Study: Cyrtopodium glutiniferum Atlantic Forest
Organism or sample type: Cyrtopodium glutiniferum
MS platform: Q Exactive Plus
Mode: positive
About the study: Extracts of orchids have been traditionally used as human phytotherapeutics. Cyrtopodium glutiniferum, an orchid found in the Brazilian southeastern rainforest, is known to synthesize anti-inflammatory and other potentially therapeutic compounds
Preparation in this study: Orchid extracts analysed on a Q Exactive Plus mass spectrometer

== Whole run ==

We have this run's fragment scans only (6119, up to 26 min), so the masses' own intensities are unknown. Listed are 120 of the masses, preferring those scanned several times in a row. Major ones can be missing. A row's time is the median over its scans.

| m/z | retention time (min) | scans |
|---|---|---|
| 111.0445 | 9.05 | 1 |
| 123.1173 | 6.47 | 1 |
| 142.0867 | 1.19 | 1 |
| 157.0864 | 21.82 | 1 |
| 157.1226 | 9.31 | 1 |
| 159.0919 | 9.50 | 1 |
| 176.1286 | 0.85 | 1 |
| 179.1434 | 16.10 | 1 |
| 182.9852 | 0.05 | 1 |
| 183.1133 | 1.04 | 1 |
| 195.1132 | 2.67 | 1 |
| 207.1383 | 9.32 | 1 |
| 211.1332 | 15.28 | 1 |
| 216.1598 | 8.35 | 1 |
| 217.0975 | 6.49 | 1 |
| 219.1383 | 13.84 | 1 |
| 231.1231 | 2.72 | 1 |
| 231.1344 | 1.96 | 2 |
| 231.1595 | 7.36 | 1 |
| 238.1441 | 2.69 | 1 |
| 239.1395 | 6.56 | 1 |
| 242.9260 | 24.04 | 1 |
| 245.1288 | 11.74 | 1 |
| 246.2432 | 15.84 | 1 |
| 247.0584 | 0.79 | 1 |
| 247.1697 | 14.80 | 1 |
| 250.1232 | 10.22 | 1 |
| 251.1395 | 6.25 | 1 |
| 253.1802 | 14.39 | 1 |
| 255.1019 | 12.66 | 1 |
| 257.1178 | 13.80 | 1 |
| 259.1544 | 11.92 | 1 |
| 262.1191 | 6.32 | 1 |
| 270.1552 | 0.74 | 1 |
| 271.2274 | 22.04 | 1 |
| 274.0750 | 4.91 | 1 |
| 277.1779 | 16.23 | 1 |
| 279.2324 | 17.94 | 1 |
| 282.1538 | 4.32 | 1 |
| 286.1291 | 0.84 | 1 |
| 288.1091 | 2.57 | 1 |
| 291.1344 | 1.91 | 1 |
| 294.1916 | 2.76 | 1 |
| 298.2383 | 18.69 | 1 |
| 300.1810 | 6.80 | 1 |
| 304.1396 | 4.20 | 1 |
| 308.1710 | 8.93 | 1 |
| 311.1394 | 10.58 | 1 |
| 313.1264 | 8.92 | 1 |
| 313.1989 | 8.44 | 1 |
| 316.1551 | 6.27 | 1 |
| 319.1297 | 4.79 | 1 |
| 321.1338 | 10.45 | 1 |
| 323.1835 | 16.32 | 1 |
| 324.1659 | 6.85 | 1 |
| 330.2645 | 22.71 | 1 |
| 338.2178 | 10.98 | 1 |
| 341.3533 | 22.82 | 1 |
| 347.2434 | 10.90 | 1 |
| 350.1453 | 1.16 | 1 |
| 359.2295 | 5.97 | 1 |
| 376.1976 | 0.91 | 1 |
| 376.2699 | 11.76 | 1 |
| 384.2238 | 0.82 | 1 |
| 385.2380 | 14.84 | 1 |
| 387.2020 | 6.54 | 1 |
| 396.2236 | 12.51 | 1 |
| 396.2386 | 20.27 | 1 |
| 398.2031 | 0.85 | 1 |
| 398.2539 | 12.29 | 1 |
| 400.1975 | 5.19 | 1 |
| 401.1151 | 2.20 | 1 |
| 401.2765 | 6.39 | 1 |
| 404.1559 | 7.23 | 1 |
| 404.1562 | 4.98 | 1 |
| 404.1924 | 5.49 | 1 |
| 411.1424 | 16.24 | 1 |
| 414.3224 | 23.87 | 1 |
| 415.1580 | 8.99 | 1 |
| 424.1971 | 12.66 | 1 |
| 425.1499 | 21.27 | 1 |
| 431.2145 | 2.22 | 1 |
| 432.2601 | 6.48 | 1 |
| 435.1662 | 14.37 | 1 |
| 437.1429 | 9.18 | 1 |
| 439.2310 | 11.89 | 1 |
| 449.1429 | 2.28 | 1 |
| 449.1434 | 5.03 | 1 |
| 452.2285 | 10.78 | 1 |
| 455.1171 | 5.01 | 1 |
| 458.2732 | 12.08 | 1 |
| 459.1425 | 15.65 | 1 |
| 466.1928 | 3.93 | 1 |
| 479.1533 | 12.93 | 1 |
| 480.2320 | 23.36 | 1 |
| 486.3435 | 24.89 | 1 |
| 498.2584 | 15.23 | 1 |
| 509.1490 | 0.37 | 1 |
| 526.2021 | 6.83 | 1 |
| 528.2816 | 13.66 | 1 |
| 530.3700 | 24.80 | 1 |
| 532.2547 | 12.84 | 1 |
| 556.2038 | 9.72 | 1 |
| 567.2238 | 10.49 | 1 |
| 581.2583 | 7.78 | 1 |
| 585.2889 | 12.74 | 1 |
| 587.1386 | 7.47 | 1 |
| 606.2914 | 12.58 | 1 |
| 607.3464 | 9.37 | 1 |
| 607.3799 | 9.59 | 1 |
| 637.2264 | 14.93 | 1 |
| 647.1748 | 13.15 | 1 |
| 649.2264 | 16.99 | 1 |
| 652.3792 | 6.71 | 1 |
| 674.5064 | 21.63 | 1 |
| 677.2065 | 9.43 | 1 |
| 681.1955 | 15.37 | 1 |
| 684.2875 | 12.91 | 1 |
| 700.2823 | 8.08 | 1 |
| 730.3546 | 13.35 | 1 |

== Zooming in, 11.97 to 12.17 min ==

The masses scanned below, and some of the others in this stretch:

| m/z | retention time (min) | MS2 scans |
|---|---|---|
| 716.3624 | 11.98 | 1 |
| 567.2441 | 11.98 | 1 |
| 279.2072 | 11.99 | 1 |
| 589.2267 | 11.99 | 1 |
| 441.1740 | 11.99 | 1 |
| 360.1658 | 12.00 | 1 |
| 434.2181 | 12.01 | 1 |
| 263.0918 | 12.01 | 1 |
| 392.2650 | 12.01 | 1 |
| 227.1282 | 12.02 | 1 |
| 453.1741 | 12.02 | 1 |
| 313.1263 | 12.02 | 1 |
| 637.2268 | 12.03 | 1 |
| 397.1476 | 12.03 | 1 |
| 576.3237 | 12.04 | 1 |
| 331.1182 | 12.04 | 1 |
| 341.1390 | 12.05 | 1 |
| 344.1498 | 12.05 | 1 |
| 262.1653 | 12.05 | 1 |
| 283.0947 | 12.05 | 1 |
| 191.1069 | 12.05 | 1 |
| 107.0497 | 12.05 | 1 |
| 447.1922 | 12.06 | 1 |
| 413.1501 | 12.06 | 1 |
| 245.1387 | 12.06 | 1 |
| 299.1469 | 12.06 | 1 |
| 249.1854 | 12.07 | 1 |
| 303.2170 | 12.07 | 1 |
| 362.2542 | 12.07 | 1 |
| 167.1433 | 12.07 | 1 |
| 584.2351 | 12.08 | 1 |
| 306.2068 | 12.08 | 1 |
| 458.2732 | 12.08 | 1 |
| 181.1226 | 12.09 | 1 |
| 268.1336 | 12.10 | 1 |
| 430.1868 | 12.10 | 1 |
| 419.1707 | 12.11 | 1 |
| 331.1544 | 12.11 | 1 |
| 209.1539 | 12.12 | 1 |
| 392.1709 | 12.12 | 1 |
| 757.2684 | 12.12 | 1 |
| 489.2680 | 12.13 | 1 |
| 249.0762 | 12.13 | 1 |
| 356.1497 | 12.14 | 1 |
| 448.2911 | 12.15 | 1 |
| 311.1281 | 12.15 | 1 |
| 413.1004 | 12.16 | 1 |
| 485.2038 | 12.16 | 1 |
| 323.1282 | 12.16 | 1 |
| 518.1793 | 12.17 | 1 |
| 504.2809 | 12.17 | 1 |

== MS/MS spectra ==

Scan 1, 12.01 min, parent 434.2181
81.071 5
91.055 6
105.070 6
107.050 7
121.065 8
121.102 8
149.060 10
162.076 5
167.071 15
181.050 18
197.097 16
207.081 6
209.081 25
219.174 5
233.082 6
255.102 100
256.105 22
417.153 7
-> C23H32NO7+; most likely C23H28O7 as [M+NH4]+. No structure assigned.
Annotated peaks:
- 81.071: C6H9+
- 91.055: C7H7+
- 105.070: C8H9+
- 107.050: C7H7O+
- 121.065: C8H9O+
- 121.102: C9H13+
- 149.060: C9H9O2+
- 162.076: C6H12NO4+
- 167.071: C9H11O3+
- 181.050: C9H9O4+
- 197.097: C14H13O+
- 207.081: C15H11O+
- 233.082: C13H13O4+
- 255.102: C16H15O3+

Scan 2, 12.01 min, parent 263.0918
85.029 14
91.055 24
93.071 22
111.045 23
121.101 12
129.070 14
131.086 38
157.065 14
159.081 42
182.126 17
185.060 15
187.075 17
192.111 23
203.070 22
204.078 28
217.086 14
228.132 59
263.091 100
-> Tentative composition C14H15O5+.
Annotated peaks:
- 85.029: C4H5O2+
- 91.055: C7H7+
- 93.071: C7H9+
- 111.045: C6H7O2+
- 129.070: C10H9+
- 131.086: C10H11+
- 157.065: C11H9O+
- 159.081: C11H11O+
- 185.060: C12H9O2+ loss of C2H6O3
- 204.078: C12H12O3+•
- 217.086: C13H13O3+ loss of CH2O2
- 263.091: precursor

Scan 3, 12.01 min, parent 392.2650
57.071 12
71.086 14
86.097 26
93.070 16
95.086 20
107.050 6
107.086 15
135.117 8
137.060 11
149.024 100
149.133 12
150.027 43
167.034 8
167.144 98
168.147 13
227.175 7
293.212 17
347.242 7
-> Tentative composition C19H38NO7+. This spectrum alone may not be enough to confirm it.
Annotated peaks:
- 57.071: C4H9+
- 71.086: C5H11+
- 93.070: C7H9+
- 95.086: C7H11+
- 107.050: C7H7O+
- 107.086: C8H11+
- 137.060: C8H9O2+
- 149.024: C8H5O3+
- 149.133: C11H17+
- 167.034: C8H7O4+
- 167.144: C11H19O+
- 293.212: C18H29O3+

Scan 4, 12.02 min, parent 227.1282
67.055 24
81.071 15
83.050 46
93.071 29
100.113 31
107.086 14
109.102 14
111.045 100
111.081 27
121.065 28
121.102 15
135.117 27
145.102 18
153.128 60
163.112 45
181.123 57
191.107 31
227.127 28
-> The ion is C12H19O4+. Possibly formed in the source.
Annotated peaks:
- 67.055: C5H7+
- 81.071: C6H9+
- 83.050: C5H7O+
- 93.071: C7H9+
- 107.086: C8H11+
- 109.102: C8H13+
- 111.045: C6H7O2+
- 111.081: C7H11O+
- 121.065: C8H9O+
- 121.102: C9H13+
- 135.117: C10H15+ loss of C2H4O4
- 145.102: C11H13+
- 153.128: C10H17O+ loss of C2H2O3
- 163.112: C11H15O+ loss of CH2O2 + H2O
- 181.123: C11H17O2+ loss of CH2O2
- 191.107: C12H15O2+ loss of 2 H2O
- 227.127: precursor

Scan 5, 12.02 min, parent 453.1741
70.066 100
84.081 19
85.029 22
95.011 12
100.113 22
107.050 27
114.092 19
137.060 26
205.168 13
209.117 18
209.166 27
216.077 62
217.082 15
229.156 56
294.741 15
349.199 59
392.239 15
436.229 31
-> Small ions: 114.092 C6H12NO+, 107.050 C7H7O+, 100.113 C6H14N+, 85.029 C4H5O2+, 84.081 C5H10N+, 70.066 C4H8N+.

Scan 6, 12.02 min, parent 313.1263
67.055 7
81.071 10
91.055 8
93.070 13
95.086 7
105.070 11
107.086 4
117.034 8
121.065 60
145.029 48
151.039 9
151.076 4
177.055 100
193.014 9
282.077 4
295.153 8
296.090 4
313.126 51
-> Tentative composition C13H22NaO7+. Another ion of the same compound would help confirm this.
Annotated peaks:
- 67.055: C5H7+
- 81.071: C6H9+
- 91.055: C7H7+
- 93.070: C7H9+
- 95.086: C7H11+
- 105.070: C8H9+
- 107.086: C8H11+
- 117.034: C8H5O+
- 121.065: C8H9O+
- 145.029: C9H5O2+
- 151.039: C8H7O3+
- 177.055: C10H9O3+
- 313.126: precursor

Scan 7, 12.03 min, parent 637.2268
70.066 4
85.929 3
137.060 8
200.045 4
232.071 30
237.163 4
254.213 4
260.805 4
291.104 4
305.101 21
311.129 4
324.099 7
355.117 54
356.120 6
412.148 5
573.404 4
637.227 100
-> C32H38NaO12+; most likely C32H38O12 as [M+Na]+. No structure assigned.
Annotated peaks:
- 137.060: C8H9O2+
- 232.071: C11H13NaO4+•
- 291.104: C19H15O3+
- 305.101: C14H18NaO6+
- 311.129: C19H19O4+
- 324.099: C17H17NaO5+•
- 355.117: C18H20NaO6+
- 637.227: precursor

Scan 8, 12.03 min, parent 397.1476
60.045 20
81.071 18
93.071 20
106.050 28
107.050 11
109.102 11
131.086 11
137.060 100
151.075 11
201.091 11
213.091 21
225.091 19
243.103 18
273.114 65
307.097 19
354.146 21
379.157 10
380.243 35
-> Small ions: 131.086 C10H11+, 109.102 C8H13+, 107.050 C7H7O+, 106.050 C3H8NO3+, 93.071 C7H9+, 81.071 C6H9+, 60.045 C2H6NO+.

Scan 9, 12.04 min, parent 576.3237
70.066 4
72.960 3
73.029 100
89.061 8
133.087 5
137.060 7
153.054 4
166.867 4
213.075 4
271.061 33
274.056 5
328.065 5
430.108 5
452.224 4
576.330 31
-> C24H50NO14+; most likely C24H46O14 as [M+NH4]+. No structure assigned. A better scan would help confirm this.
Annotated peaks:
- 73.029: C3H5O2+
- 89.061: C4H9O2+
- 133.087: C6H13O3+
- 137.060: C8H9O2+
- 271.061: C15H11O5+
- 576.330: precursor
Possible structures for C24H46O14 [M+NH4]+ (probability):
- O=COCCOCCOCCOCCOCCOCCOCCOCCOCCOCCOCCOC=O (in silico) 0.09
- O=C(O)CCOCCOCCOCCOCCOCCOCCOCCOCCOCCOCCC(=O)O 0.08
- none of these 0.83

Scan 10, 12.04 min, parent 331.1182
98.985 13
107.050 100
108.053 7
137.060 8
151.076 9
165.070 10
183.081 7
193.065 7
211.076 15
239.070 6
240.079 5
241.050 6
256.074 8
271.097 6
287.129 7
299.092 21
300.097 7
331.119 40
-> C18H19O6+; most likely C18H18O6 as [M+H]+. No structure assigned.
Annotated peaks:
- 107.050: C7H7O+
- 137.060: C8H9O2+
- 151.076: C9H11O2+
- 165.070: C13H9+
- 183.081: C13H11O+
- 193.065: C14H9O+
- 211.076: C14H11O2+
- 241.050: C14H9O4+ loss of C4H10O2
- 271.097: C16H15O4+ loss of C2H4O2
- 287.129: C17H19O4+ loss of CO2
- 299.092: C17H15O5+ loss of CH4O
- 331.119: precursor

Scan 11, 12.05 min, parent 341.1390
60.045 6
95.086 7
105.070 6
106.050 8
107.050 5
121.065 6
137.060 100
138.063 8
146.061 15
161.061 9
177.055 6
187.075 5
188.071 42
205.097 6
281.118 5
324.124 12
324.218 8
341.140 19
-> C20H21O5+; most likely C20H20O5 as [M+H]+. No structure assigned.
Annotated peaks:
- 95.086: C7H11+
- 105.070: C8H9+
- 107.050: C7H7O+
- 121.065: C8H9O+
- 137.060: C8H9O2+
- 161.061: C10H9O2+
- 177.055: C10H9O3+
- 187.075: C12H11O2+
- 281.118: C18H17O3+ loss of C2H4O2
- 341.140: precursor

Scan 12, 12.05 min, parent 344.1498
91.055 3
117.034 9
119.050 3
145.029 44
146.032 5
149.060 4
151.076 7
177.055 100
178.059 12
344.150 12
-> Level 2: n-feruloyl-3-methoxytyramine | C19H21NO5 | [M+H]+ | COc1cc(C=CC(O)=NCCc2ccc(O)c(OC)c2)ccc1O.
Annotated peaks:
- 117.034: C8H5O+
- 119.050: C8H7O+
- 145.029: C9H5O2+
- 149.060: C9H9O2+
- 151.076: C9H11O2+
- 177.055: C10H9O3+
- 344.150: precursor

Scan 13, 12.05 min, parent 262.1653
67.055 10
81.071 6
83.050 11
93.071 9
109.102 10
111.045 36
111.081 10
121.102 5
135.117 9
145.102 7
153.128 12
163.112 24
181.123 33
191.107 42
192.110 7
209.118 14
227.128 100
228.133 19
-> C12H24NO5+; most likely C12H20O5 as [M+NH4]+. No structure assigned.
Annotated peaks:
- 67.055: C5H7+
- 81.071: C6H9+
- 83.050: C5H7O+
- 93.071: C7H9+
- 109.102: C8H13+
- 111.045: C6H7O2+
- 111.081: C7H11O+
- 121.102: C9H13+
- 135.117: C10H15+
- 145.102: C11H13+
- 153.128: C10H17O+
- 163.112: C11H15O+
- 181.123: C11H17O2+
- 191.107: C12H15O2+
- 209.118: C12H17O3+ loss of 2 H2O + NH3
- 227.128: C12H19O4+ loss of H2O + NH3

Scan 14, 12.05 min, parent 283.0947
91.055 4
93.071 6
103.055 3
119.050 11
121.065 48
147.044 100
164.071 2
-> Elutes with scan 13, and together they fit one molecule, C12H20O5, as [M+NH4]+ there and [M+K]+ here. The ion is then C12H20KO5+.
Annotated peaks:
- 91.055: C7H7+
- 93.071: C7H9+
- 119.050: C8H7O+
- 121.065: C8H9O+
- 147.044: C9H7O2+

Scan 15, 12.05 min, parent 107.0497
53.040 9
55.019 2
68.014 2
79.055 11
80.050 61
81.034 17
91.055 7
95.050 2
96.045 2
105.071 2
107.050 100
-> The ion is C7H7O+.

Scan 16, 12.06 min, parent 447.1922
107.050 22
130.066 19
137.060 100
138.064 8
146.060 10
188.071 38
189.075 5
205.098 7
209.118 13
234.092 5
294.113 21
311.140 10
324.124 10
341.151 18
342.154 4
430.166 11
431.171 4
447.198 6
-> C26H27N2O5+; most likely C26H26N2O5 as [M+H]+. No structure assigned.
Annotated peaks:
- 107.050: C7H7O+
- 130.066: C9H8N+
- 137.060: C8H9O2+
- 146.060: C9H8NO+
- 188.071: C11H10NO2+
- 205.098: C11H13N2O2+
- 209.118: C12H17O3+
- 294.113: C18H16NO3+
- 311.140: C18H19N2O3+
- 324.124: C19H18NO4+
- 341.151: C19H21N2O4+
- 447.198: precursor

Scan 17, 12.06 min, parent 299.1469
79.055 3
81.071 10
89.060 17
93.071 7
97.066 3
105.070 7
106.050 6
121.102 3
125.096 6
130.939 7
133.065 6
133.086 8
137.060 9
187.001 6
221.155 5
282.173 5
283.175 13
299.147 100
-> Small ions: 133.086 C6H13O3+, 133.065 C9H9O+, 125.096 C8H13O+, 121.102 C9H13+, 106.050 C3H8NO3+, 105.070 C8H9+, 97.066 C6H9O+, 93.071 C7H9+, 89.060 C4H9O2+, 81.071 C6H9+, 79.055 C6H7+.

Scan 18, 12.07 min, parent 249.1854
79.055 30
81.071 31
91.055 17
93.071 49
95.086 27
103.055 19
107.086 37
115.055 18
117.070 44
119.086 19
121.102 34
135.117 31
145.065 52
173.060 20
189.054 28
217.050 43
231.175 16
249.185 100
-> The ion is C16H25O2+.
Annotated peaks:
- 79.055: C6H7+
- 81.071: C6H9+
- 91.055: C7H7+
- 93.071: C7H9+
- 95.086: C7H11+
- 103.055: C8H7+
- 107.086: C8H11+
- 115.055: C9H7+
- 117.070: C9H9+
- 119.086: C9H11+
- 121.102: C9H13+
- 135.117: C10H15+
- 231.175: C16H23O+ loss of H2O
- 249.185: precursor

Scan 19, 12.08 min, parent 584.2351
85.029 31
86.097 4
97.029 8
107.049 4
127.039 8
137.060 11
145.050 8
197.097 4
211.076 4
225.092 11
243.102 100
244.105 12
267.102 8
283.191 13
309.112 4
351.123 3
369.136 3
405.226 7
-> C27H38NO13+; most likely C27H34O13 as [M+NH4]+. No structure assigned.
Annotated peaks:
- 85.029: C4H5O2+
- 97.029: C5H5O2+
- 107.049: C7H7O+
- 127.039: C6H7O3+
- 137.060: C8H9O2+
- 145.050: C6H9O4+
- 197.097: C14H13O+
- 211.076: C14H11O2+
- 225.092: C15H13O2+
- 243.102: C15H15O3+
- 267.102: C17H15O3+
- 283.191: C16H27O4+

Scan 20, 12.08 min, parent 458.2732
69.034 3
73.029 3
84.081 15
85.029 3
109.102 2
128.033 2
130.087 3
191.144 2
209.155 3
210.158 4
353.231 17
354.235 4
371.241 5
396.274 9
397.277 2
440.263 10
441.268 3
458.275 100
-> C21H41NNaO8+; most likely C21H41NO8 as [M+Na]+. No structure assigned.
Annotated peaks:
- 69.034: C4H5O+
- 73.029: C3H5O2+
- 84.081: C5H10N+
- 85.029: C4H5O2+
- 109.102: C8H13+
- 128.033: C3H7NNaO3+
- 130.087: C6H12NO2+
- 191.144: C13H19O+
- 209.155: C13H21O2+
- 371.241: C18H36NaO6+ loss of C3H5NO2
- 396.274: C20H39NNaO5+ loss of CH2O3
- 440.263: C21H39NNaO7+ loss of H2O
- 458.275: precursor

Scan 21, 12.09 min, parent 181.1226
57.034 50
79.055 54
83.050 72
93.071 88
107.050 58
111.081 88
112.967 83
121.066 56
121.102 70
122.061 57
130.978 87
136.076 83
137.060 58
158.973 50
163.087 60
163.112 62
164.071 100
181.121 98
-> Losses from the precursor: H2O to 163.112, C2H4O2 to 121.102. Small ions: 163.112 C11H15O+, 136.076 C8H10NO+, 122.061 C7H8NO+, 121.102 C9H13+, 121.066 C8H9O+, 111.081 C7H11O+, 107.050 C7H7O+, 93.071 C7H9+, 83.050 C5H7O+, 79.055 C6H7+.

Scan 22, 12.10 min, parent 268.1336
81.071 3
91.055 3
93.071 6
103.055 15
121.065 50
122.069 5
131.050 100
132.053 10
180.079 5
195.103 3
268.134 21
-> The ion is C17H18NO2+.
Annotated peaks:
- 93.071: C7H9+
- 103.055: C8H7+
- 121.065: C8H9O+
- 131.050: C9H7O+
- 268.134: precursor

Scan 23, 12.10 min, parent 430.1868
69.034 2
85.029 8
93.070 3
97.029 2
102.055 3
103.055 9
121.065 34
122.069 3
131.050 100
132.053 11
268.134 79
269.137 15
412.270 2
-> C23H28NO7+; most likely C23H27NO7 as [M+H]+. No structure assigned. Class: Organooxygen compounds.
Annotated peaks:
- 85.029: C4H5O2+
- 103.055: C8H7+
- 121.065: C8H9O+
- 131.050: C9H7O+
- 268.134: C17H18NO2+
Possible structures for C23H27NO7 [M+H]+ (probability):
- O=C(C=Cc1ccccc1)NCCc1ccc(OC2OC(CO)C(O)C(O)C2O)cc1 (in silico) 0.19
- none of these 0.81

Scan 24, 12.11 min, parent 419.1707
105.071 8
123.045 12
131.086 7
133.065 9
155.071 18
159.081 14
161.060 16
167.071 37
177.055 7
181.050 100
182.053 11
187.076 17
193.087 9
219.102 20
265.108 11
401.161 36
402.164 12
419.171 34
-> C22H27O8+; most likely C22H26O8 as [M+H]+. No structure assigned.
Annotated peaks:
- 105.071: C8H9+
- 123.045: C7H7O2+
- 131.086: C10H11+
- 133.065: C9H9O+
- 155.071: C8H11O3+
- 159.081: C11H11O+
- 161.060: C10H9O2+
- 167.071: C9H11O3+
- 177.055: C10H9O3+
- 181.050: C9H9O4+
- 187.076: C12H11O2+
- 193.087: C11H13O3+
- 219.102: C13H15O3+
- 265.108: C14H17O5+
- 401.161: C22H25O7+ loss of H2O
- 419.171: precursor
Possible structures for C22H26O8 [M+H]+ (probability):
- syringaresinol, COc1cc(C2OCC3C(c4cc(OC)c(O)c(OC)c4)OCC23)cc(OC)c1O 0.11
- COc1cc(C(=O)C2COC(c3cc(OC)c(O)c(OC)c3)C2C)cc(OC)c1O (in silico) 0.05
- none of these 0.84

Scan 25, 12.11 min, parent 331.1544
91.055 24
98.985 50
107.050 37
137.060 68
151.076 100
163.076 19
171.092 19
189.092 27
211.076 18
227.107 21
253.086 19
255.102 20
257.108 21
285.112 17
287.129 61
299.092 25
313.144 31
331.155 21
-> The ion is C19H23O5+.
Annotated peaks:
- 91.055: C7H7+
- 107.050: C7H7O+
- 137.060: C8H9O2+
- 151.076: C9H11O2+
- 163.076: C10H11O2+
- 189.092: C12H13O2+
- 211.076: C14H11O2+
- 227.107: C15H15O2+
- 253.086: C16H13O3+
- 287.129: C17H19O4+ loss of C2H4O
- 313.144: C19H21O4+ loss of H2O
- 331.155: precursor

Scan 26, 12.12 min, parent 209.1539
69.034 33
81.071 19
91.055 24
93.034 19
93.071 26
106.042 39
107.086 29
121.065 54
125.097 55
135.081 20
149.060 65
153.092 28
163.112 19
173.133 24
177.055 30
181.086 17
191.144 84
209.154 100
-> C13H21O2+; most likely C13H20O2 as [M+H]+. No structure assigned.
Annotated peaks:
- 69.034: C4H5O+
- 81.071: C6H9+
- 91.055: C7H7+
- 93.034: C6H5O+
- 93.071: C7H9+
- 106.042: C7H6O+•
- 107.086: C8H11+
- 121.065: C8H9O+ loss of C5H12O
- 125.097: C8H13O+ loss of C5H8O
- 135.081: C9H11O+ loss of C4H10O
- 153.092: C9H13O2+ loss of C4H8
- 163.112: C11H15O+ loss of C2H6O
- 173.133: C13H17+ loss of 2 H2O
- 191.144: C13H19O+ loss of H2O
- 209.154: precursor

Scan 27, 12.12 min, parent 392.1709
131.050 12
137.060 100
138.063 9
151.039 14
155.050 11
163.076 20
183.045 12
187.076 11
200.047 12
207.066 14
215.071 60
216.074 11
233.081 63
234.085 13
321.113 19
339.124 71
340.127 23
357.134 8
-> C20H26NO7+; most likely C20H22O7 as [M+NH4]+. No structure assigned.
Annotated peaks:
- 131.050: C9H7O+
- 137.060: C8H9O2+
- 151.039: C8H7O3+
- 155.050: C11H7O+
- 163.076: C10H11O2+
- 183.045: C12H7O2+
- 187.076: C12H11O2+
- 200.047: C12H8O3+•
- 207.066: C11H11O4+
- 215.071: C13H11O3+
- 233.081: C13H13O4+
- 339.124: C20H19O5+ loss of 2 H2O + NH3
- 357.134: C20H21O6+ loss of H2O + NH3
Possible structures for C20H22O7 [M+NH4]+ (probability):
- Hydroxymatairesinol, COc1cc(CC2C(=O)OCC2C(O)c2ccc(O)c(OC)c2)ccc1O 0.12
- COc1cc(CC2COC(=O)C2C(O)c2ccc(O)c(OC)c2)ccc1O 0.05
- none of these 0.83

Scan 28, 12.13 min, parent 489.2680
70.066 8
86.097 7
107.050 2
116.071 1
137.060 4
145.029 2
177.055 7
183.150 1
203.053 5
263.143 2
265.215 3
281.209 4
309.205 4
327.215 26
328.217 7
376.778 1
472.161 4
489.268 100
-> Losses from the precursor: C6H12O6 to 309.205. Small ions: 116.071 C5H10NO2+, 107.050 C7H7O+, 86.097 C5H12N+, 70.066 C4H8N+.

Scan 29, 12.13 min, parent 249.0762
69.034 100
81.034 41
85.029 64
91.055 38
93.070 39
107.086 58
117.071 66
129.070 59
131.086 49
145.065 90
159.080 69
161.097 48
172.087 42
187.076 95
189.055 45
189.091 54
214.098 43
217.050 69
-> The ion is C13H13O5+.
Annotated peaks:
- 69.034: C4H5O+
- 81.034: C5H5O+
- 85.029: C4H5O2+
- 91.055: C7H7+
- 93.070: C7H9+
- 117.071: C9H9+
- 129.070: C10H9+
- 131.086: C10H11+
- 145.065: C10H9O+
- 159.080: C11H11O+ loss of C2H2O4
- 161.097: C11H13O+ loss of C2O4
- 187.076: C12H11O2+ loss of CH2O3
- 189.055: C11H9O3+ loss of C2H4O2
- 217.050: C12H9O4+ loss of CH4O

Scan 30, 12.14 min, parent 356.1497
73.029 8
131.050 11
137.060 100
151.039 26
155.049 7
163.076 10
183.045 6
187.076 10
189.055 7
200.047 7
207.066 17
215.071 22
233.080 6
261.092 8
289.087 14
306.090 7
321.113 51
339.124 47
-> Tentative composition C20H22NO5+.
Annotated peaks:
- 73.029: C3H5O2+
- 131.050: C9H7O+
- 137.060: C8H9O2+
- 151.039: C8H7O3+
- 155.049: C11H7O+
- 163.076: C10H11O2+
- 183.045: C12H7O2+
- 187.076: C12H11O2+
- 189.055: C11H9O3+
- 207.066: C11H11O4+
- 215.071: C13H11O3+
- 261.092: C18H13O2+
- 289.087: C19H13O3+
- 321.113: C20H17O4+ loss of H2O + NH3
- 339.124: C20H19O5+ loss of NH3

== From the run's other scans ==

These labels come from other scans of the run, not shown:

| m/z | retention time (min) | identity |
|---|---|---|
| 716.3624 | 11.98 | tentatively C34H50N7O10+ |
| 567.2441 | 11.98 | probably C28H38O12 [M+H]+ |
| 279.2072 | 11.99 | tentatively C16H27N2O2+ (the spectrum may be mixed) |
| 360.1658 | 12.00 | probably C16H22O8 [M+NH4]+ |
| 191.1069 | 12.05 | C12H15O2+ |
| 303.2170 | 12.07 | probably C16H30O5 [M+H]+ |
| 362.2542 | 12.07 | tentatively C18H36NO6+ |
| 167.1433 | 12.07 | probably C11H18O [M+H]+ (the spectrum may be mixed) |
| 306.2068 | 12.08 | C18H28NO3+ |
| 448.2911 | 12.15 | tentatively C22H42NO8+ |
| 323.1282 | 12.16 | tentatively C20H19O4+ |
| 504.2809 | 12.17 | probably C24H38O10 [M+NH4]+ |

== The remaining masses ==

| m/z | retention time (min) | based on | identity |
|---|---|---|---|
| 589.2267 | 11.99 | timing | probably [M+Na]+ of the molecule that gives 567.2441 (C28H38O12) |
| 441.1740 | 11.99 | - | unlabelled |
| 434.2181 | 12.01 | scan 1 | probably C23H28O7 [M+NH4]+ |
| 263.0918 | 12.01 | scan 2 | tentatively C14H15O5+ |
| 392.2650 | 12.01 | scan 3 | tentatively C19H38NO7+ |
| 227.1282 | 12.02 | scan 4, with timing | probably [M+H-H2O]+ of the molecule that gives 262.1653 (C12H20O5) |
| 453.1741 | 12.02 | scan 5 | unlabelled |
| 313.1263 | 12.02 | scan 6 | tentatively C13H22NaO7+ |
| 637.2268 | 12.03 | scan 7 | probably C32H38O12 [M+Na]+ |
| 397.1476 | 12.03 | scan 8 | unlabelled |
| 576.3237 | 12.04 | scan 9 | probably C24H46O14 [M+NH4]+ |
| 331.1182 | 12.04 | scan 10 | probably C18H18O6 [M+H]+ |
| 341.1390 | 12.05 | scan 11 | probably C20H20O5 [M+H]+ |
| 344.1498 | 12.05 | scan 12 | putatively n-feruloyl-3-methoxytyramine, C19H21NO5 [M+H]+ |
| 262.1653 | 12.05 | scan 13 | probably C12H20O5 [M+NH4]+ |
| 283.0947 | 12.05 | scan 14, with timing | probably [M+K]+ of the molecule that gives 262.1653 (C12H20O5) |
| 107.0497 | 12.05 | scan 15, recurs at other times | probably C7H7O+ (perhaps background, or a peak's tail) |
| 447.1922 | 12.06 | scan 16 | probably C26H26N2O5 [M+H]+ |
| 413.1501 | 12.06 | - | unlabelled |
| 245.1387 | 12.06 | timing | probably [M+H]+ of the molecule that gives 262.1653 (C12H20O5) |
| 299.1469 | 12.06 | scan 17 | unlabelled |
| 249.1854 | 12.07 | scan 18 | C16H25O2+ |
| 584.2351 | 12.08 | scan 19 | probably C27H34O13 [M+NH4]+ |
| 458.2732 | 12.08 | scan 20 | probably C21H41NO8 [M+Na]+ |
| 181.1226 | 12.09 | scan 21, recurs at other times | unlabelled (perhaps background, or a peak's tail) |
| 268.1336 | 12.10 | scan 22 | C17H18NO2+ |
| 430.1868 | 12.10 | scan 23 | probably C23H27NO7 [M+H]+ |
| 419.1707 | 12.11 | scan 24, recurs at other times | probably C22H26O8 [M+H]+ (perhaps background, or a peak's tail) |
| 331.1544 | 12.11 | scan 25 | C19H23O5+ |
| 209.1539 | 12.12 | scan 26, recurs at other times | probably C13H20O2 [M+H]+ (perhaps background, or a peak's tail) |
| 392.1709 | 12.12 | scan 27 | probably C20H22O7 [M+NH4]+ |
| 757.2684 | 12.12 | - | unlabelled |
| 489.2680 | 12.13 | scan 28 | unlabelled |
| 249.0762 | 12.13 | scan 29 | C13H13O5+ |
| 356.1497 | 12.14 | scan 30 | tentatively C20H22NO5+ |
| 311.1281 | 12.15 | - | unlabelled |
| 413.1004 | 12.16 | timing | probably [M+K]+ of the molecule that gives 392.1709 (C20H22O7) |
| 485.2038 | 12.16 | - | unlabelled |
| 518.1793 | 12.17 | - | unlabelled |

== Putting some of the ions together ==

- At 11.98 min, 2 masses probably come from one molecule, C28H38O12: 567.2441 [M+H]+ and 589.2267 [M+Na]+.
- At 12.05 min, 4 masses probably come from one molecule, C12H20O5: 262.1653 [M+NH4]+, 245.1387 [M+H]+, 283.0947 [M+K]+ and 227.1282 [M+H-H2O]+.
- At 12.12 min, 2 masses probably come from one molecule, C20H22O7: 392.1709 [M+NH4]+ and 413.1004 [M+K]+.